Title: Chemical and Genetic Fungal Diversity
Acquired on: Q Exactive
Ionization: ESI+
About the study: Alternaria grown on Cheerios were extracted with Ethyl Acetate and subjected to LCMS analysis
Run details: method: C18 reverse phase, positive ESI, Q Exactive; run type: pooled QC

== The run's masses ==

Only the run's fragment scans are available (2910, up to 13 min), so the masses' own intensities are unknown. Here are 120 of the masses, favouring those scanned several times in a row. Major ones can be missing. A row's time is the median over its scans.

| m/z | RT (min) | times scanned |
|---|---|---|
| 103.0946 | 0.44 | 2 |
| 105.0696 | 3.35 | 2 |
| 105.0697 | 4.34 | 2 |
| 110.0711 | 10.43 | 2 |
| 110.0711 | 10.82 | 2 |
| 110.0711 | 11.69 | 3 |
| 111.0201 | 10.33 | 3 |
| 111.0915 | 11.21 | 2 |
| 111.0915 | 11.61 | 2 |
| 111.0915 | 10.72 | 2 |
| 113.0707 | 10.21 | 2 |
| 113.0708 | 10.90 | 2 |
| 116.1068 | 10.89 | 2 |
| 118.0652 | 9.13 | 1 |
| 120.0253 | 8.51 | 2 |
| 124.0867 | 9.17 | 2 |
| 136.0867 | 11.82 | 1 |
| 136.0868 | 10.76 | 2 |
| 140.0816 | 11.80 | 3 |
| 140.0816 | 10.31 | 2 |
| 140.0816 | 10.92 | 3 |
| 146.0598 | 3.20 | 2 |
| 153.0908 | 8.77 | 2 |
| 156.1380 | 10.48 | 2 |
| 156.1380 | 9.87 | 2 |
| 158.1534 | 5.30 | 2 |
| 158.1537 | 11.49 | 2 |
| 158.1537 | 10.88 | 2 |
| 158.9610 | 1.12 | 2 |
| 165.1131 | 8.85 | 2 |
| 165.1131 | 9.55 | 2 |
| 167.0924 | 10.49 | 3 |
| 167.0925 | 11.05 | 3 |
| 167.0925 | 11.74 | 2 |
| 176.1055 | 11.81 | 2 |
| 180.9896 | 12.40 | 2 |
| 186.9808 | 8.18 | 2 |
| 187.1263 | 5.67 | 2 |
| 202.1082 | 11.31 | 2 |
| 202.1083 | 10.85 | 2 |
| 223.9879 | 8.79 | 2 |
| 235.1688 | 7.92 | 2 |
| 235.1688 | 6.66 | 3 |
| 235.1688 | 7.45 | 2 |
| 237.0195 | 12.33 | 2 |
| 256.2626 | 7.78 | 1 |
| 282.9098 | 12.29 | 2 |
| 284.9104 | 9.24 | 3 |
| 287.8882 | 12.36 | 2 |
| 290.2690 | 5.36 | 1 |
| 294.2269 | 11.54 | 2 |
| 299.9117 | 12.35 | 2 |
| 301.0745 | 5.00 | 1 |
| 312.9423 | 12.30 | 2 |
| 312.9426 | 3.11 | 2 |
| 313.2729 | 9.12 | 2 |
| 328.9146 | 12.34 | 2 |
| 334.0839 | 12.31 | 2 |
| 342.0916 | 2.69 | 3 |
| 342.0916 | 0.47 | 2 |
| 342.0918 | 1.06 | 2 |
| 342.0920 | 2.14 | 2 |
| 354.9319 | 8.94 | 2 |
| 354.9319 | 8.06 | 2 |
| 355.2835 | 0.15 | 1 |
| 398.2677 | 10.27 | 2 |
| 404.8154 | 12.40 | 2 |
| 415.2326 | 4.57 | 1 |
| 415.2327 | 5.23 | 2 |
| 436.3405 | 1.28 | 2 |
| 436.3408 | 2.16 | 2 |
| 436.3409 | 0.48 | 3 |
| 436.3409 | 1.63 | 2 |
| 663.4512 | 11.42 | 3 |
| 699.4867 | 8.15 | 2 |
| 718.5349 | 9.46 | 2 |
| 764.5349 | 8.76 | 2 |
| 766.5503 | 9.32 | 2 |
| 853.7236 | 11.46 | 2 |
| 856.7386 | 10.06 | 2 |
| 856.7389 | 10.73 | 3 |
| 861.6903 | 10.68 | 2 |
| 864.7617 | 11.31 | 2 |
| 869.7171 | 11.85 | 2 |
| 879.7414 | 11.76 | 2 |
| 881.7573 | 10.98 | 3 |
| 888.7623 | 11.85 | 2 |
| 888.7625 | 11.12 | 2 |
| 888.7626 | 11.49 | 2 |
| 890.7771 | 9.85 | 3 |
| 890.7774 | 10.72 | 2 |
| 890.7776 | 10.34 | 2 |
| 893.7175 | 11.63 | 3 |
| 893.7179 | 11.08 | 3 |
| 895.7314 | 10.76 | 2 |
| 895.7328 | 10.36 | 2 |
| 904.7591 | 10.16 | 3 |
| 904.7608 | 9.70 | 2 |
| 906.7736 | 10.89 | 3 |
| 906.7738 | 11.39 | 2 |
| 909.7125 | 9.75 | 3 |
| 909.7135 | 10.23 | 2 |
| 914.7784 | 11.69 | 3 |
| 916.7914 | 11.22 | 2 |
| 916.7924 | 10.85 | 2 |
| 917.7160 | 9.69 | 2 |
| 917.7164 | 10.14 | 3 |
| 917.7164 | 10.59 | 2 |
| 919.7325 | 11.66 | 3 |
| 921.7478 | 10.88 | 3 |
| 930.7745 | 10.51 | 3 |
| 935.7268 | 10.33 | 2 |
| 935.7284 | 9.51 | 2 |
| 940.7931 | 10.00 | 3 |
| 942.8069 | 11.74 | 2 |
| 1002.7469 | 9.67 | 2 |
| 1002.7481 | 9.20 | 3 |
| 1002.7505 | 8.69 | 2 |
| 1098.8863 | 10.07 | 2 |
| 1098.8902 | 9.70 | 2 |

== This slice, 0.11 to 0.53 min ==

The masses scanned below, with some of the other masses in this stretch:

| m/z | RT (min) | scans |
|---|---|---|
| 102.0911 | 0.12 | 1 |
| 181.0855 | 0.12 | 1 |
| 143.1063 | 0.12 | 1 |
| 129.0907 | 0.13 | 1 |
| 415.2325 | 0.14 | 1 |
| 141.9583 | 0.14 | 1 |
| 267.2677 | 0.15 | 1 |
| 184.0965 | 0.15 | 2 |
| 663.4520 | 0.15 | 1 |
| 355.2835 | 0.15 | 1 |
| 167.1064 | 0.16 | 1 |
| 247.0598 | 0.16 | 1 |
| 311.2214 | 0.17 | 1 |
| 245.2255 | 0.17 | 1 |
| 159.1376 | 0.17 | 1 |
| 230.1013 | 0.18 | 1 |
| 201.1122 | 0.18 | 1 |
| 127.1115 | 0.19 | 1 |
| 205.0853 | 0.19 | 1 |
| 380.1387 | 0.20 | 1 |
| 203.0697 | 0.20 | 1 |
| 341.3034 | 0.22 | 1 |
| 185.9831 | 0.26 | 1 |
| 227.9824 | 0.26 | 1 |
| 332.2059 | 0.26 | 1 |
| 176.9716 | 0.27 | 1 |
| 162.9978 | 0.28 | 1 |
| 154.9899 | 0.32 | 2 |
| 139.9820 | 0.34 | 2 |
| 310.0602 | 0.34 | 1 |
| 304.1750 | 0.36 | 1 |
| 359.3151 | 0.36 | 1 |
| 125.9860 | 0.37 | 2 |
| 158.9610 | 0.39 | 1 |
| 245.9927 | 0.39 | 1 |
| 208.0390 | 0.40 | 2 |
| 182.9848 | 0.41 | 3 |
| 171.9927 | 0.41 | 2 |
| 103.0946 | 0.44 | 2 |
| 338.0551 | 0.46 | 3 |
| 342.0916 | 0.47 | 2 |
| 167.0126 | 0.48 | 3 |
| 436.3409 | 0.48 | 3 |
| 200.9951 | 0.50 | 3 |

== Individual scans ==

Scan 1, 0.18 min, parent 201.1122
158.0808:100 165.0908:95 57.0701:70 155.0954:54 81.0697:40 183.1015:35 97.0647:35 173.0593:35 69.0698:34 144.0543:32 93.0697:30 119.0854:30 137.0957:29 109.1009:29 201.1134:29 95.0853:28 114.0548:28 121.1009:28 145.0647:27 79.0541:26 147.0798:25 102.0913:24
Precursor loses H2O to 183.1015, 2 H2O to 165.0908, CH2O2 + H2O to 137.0957, C5H8O4 to 69.0698. Fragments: 183.1015 C10H15O3+, 165.0908 C10H13O2+, 81.0697 C6H9+, 57.0701 C4H9+. Likely formula C10H16O4 ([M+H]+, ion C10H17O4+). Confidence 0.85.

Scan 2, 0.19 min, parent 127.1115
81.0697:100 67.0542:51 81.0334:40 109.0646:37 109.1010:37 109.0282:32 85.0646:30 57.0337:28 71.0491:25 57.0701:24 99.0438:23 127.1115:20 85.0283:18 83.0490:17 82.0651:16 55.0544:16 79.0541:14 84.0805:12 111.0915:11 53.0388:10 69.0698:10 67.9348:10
Precursor loses H2O to 109.1010, C3H6 to 85.0646, C2H6O to 81.0697, C4H8 to 71.0491. Fragments with one fitting formula: 109.1010 C8H13+, 85.0646 C5H9O+, 81.0697 C6H9+, 67.0542 C5H7+, 57.0337 C3H5O+.

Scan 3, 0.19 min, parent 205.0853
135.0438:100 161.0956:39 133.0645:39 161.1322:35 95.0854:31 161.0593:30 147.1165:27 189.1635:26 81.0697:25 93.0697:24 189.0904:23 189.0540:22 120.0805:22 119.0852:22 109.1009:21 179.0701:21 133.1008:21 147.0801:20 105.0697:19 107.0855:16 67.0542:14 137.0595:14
Precursor loses CO2 to 161.0956, C3H2O3 to 119.0852. Fragments with one fitting formula: 133.1008 C10H13+, 119.0852 C9H11+, 95.0854 C7H11+, 93.0697 C7H9+, 81.0697 C6H9+. Candidate ion formulas, none certain: C12H13O3+ 0.69.

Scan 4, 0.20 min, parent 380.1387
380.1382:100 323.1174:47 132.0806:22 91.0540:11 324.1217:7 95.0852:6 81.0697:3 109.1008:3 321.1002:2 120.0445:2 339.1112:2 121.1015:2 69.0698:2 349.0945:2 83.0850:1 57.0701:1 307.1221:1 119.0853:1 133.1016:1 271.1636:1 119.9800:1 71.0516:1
[M+H]+ of C24H17N3O2, probably Benzomalvin B, CN1C(=O)c2ccccc2-n2c(nc3ccccc3c2=O)C1=Cc1ccccc1. Confidence 0.82. Class: Pyrimidodiazepines.
Chance of each structure for C24H17N3O2 [M+H]+: Benzomalvin B, CN1C(=O)c2ccccc2-n2c(nc3ccccc3c2=O)C1=Cc1ccccc1 (82%); other (18%)

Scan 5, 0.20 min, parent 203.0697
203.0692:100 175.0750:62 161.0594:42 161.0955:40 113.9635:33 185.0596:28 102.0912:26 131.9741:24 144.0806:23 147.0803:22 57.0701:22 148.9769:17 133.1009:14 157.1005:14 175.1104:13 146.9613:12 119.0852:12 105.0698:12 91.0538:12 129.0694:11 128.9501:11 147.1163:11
Precursor loses H2O to 185.0596, CO to 175.0750, C2H2O to 161.0594, C2H2O3 to 129.0694. Assigned ions: 175.0750 C11H11O2+, 161.0594 C10H9O2+. Ion formula probably C12H11O3+.

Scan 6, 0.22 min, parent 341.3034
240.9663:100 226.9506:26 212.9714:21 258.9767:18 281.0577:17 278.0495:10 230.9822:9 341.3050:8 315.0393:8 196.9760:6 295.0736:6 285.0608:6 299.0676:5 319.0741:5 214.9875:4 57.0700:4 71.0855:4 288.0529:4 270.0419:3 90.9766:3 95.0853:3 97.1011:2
Ion formula probably C21H41O3+. This scan alone may not settle the call. Much of the strong signal is not assigned to this ion.

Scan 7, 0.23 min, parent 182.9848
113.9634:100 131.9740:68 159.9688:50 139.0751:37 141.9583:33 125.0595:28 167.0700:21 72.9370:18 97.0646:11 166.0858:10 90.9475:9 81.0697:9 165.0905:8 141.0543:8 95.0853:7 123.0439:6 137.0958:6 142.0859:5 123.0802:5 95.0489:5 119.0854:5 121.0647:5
Reads as iron adduct ion (FeC5H7N2O2+). Confidence 0.94.

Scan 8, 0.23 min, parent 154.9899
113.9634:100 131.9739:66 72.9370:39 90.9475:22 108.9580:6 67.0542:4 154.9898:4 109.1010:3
Reads as inorganic or metal-containing ion. Confidence 0.80.

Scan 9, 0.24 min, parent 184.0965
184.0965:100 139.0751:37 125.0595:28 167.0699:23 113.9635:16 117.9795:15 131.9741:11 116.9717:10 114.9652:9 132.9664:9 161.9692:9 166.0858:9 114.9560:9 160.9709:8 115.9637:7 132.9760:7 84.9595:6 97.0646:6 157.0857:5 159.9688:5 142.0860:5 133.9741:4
Precursor loses NH3 to 167.0699, H2O to 166.0858, HCN to 157.0857, CH3NO to 139.0751. Likely formula C9H13NO3 ([M+H]+, ion C9H14NO3+).

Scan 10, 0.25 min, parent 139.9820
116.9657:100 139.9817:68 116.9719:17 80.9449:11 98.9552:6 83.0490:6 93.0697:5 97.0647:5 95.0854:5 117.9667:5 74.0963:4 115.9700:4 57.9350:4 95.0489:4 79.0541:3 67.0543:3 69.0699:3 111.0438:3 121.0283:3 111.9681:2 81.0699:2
No annotation.

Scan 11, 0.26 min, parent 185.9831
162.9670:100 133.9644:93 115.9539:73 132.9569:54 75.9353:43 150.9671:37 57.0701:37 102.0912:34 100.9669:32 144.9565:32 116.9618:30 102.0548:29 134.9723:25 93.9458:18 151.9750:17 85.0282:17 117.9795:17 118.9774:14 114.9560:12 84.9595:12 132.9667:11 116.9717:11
Reads as inorganic or metal-containing ion. Confidence 0.80.

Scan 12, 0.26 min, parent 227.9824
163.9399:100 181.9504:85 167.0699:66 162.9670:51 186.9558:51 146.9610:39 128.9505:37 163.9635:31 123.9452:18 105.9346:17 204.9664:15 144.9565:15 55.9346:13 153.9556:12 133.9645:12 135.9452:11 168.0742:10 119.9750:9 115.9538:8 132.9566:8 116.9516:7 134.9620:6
Reads as inorganic or metal-containing ion. Confidence 0.80.

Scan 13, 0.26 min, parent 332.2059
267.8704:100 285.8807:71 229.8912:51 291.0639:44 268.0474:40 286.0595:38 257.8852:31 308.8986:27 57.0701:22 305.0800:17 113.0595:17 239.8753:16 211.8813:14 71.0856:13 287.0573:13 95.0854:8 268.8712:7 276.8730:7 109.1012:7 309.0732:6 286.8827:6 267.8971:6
Ion formula probably C16H30NO6+. This scan alone may not settle the call. Much of the strong signal is not assigned to this ion.

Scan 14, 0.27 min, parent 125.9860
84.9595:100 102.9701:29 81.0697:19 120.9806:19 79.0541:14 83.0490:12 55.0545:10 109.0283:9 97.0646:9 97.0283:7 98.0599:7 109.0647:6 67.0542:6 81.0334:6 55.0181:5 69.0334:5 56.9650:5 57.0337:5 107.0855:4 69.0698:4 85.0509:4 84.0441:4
Reads as calcium adduct ion (CaC3H4NO2+). Confidence 0.65.

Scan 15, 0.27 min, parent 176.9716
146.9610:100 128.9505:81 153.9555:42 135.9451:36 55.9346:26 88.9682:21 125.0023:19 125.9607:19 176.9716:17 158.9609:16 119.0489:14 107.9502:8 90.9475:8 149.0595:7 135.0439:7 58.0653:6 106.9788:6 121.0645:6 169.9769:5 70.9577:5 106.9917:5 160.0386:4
Reads as inorganic or metal-containing ion. Confidence 0.80.

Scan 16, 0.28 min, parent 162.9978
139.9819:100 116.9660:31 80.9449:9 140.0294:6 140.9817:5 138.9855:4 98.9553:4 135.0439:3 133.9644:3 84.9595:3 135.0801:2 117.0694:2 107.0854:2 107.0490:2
Reads as inorganic or metal-containing ion. Confidence 0.80.

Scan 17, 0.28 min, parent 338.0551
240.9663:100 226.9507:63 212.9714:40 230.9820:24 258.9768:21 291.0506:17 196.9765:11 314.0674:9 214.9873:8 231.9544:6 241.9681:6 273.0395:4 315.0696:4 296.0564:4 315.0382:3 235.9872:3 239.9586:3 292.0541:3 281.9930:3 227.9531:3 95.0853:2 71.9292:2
Reads as inorganic or metal-containing ion. Confidence 0.80.

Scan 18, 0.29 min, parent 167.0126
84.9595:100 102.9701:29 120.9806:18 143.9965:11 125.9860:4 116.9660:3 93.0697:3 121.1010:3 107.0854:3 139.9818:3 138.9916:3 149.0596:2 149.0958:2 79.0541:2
Reads as inorganic or metal-containing ion. Confidence 0.80.

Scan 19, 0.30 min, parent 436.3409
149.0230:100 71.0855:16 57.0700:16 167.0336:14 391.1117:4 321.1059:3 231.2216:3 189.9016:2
Likely formula C26H42O4 ([M+NH4]+, ion C26H46NO4+). Confidence 0.92. Class: Benzene and substituted derivatives.
Chance of each structure for C26H42O4 [M+NH4]+: Dinonyl phthalate, CCCCCCCCCOC(=O)c1ccccc1C(=O)OCCCCCCCCC (11%); Octyl decyl phthalate, CCCCCCCCCCOC(=O)c1ccccc1C(=O)OCCCCCCCC (5%); 1-O-heptyl 2-O-undecyl benzene-1,2-dicarboxylate, CCCCCCCCCCCOC(=O)c1ccccc1C(=O)OCCCCCCC (4%); bis(2-ethylheptyl) benzene-1,2-dicarboxylate, CCCCCC(CC)COC(=O)c1ccccc1C(=O)OCC(CC)CCCCC (3%); other (77%)

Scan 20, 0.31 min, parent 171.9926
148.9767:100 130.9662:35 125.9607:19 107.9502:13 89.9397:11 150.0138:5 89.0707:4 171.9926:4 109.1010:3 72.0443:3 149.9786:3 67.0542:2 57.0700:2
Reads as inorganic or metal-containing ion. Confidence 0.80.

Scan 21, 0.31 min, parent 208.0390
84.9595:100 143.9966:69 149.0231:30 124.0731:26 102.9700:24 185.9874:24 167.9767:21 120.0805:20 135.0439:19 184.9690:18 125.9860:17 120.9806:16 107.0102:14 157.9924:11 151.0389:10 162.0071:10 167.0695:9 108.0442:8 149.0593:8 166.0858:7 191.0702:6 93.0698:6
Reads as inorganic or metal-containing ion. This scan alone may not settle the call. Confidence 0.78.

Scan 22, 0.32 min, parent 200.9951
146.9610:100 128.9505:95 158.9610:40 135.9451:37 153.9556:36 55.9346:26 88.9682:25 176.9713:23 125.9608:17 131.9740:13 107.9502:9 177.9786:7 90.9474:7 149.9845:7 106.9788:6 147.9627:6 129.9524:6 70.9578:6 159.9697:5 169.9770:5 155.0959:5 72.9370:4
Reads as inorganic or metal-containing ion. Confidence 0.80.

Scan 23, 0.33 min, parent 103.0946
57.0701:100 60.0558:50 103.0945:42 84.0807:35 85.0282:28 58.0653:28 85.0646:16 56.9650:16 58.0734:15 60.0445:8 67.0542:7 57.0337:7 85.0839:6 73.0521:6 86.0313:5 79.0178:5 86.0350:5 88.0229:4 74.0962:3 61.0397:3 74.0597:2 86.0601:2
The ion is C5H12NO+. What was isolated is the M+1 isotope of that ion. Confidence 0.95.

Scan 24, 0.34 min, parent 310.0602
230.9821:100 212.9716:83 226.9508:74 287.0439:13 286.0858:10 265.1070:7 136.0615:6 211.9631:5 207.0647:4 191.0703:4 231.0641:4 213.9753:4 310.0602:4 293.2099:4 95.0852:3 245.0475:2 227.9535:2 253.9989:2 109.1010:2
Reads as inorganic or metal-containing ion. Confidence 0.80.

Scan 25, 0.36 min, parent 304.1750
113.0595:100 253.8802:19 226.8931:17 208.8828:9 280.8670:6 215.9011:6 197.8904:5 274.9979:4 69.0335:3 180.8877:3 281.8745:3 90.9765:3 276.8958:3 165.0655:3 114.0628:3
[M+NH4]+ of C14H22O6; a weak lead is C=C(C)C(=O)OCCOCCOCCOC(=O)C(=C)C or something close to it. Confidence 0.52. Class: Carboxylic acids and derivatives.
Chance of each structure for C14H22O6 [M+NH4]+: C=C(C)C(=O)OCCOCCOCCOC(=O)C(=C)C (38%); other (62%)

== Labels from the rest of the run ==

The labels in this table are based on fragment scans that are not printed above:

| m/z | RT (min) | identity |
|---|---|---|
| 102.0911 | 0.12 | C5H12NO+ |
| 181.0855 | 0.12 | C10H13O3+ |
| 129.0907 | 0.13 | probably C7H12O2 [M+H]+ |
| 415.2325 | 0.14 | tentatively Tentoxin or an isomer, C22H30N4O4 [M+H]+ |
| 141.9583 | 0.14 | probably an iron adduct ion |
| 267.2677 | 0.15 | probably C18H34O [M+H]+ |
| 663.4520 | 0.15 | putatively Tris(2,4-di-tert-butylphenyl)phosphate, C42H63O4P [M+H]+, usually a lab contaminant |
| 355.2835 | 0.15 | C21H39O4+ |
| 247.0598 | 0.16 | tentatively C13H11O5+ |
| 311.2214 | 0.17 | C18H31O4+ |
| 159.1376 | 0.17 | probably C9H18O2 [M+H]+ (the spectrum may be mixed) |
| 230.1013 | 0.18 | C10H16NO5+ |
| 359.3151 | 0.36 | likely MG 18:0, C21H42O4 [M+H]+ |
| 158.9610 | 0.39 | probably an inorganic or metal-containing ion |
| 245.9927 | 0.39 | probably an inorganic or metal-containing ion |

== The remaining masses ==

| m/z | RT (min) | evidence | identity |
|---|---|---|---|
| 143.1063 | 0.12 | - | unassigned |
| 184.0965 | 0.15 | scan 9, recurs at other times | probably C9H13NO3 [M+H]+ (perhaps background, or a peak's tail) |
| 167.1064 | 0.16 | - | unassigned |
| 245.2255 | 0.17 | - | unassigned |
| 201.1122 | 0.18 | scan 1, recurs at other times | probably C10H16O4 [M+H]+ (perhaps background, or a peak's tail) |
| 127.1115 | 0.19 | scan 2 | unassigned |
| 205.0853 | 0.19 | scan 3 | unassigned |
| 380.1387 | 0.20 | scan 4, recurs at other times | likely Benzomalvin B, C24H17N3O2 [M+H]+ (perhaps background, or a peak's tail) |
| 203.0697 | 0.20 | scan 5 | tentatively C12H11O3+ |
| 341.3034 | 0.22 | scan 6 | tentatively C21H41O3+ (the spectrum may be mixed) |
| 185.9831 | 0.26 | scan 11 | probably an inorganic or metal-containing ion |
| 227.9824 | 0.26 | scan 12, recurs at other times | probably an inorganic or metal-containing ion (perhaps background, or a peak's tail) |
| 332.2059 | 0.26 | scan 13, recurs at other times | tentatively C16H30NO6+ (the spectrum may be mixed) (perhaps background, or a peak's tail) |
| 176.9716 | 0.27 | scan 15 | probably an inorganic or metal-containing ion |
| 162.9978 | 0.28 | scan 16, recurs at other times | probably an inorganic or metal-containing ion (perhaps background, or a peak's tail) |
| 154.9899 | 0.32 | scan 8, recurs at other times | probably an inorganic or metal-containing ion (perhaps background, or a peak's tail) |
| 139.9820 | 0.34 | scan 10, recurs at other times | unassigned (perhaps background, or a peak's tail) |
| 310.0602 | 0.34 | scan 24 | probably an inorganic or metal-containing ion |
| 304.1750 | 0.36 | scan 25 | tentatively C=C(C)C(=O)OCCOCCOCCOC(=O)C(=C)C or an isomer, C14H22O6 [M+NH4]+, usually a lab contaminant |
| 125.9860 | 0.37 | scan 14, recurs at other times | probably a calcium adduct ion (perhaps background, or a peak's tail) |
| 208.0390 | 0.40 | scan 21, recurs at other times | probably an inorganic or metal-containing ion (perhaps background, or a peak's tail) |
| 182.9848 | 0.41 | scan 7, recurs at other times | probably an iron adduct ion (perhaps background, or a peak's tail) |
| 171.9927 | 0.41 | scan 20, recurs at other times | probably an inorganic or metal-containing ion (perhaps background, or a peak's tail) |
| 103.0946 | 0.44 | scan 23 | perhaps an isotope peak of C5H12NO+ |
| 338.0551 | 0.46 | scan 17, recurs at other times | probably an inorganic or metal-containing ion (perhaps background, or a peak's tail) |
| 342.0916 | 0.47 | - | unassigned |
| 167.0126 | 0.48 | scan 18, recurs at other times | probably an inorganic or metal-containing ion (perhaps background, or a peak's tail) |
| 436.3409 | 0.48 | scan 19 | probably C26H42O4 [M+NH4]+ |
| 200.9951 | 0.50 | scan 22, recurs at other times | probably an inorganic or metal-containing ion (perhaps background, or a peak's tail) |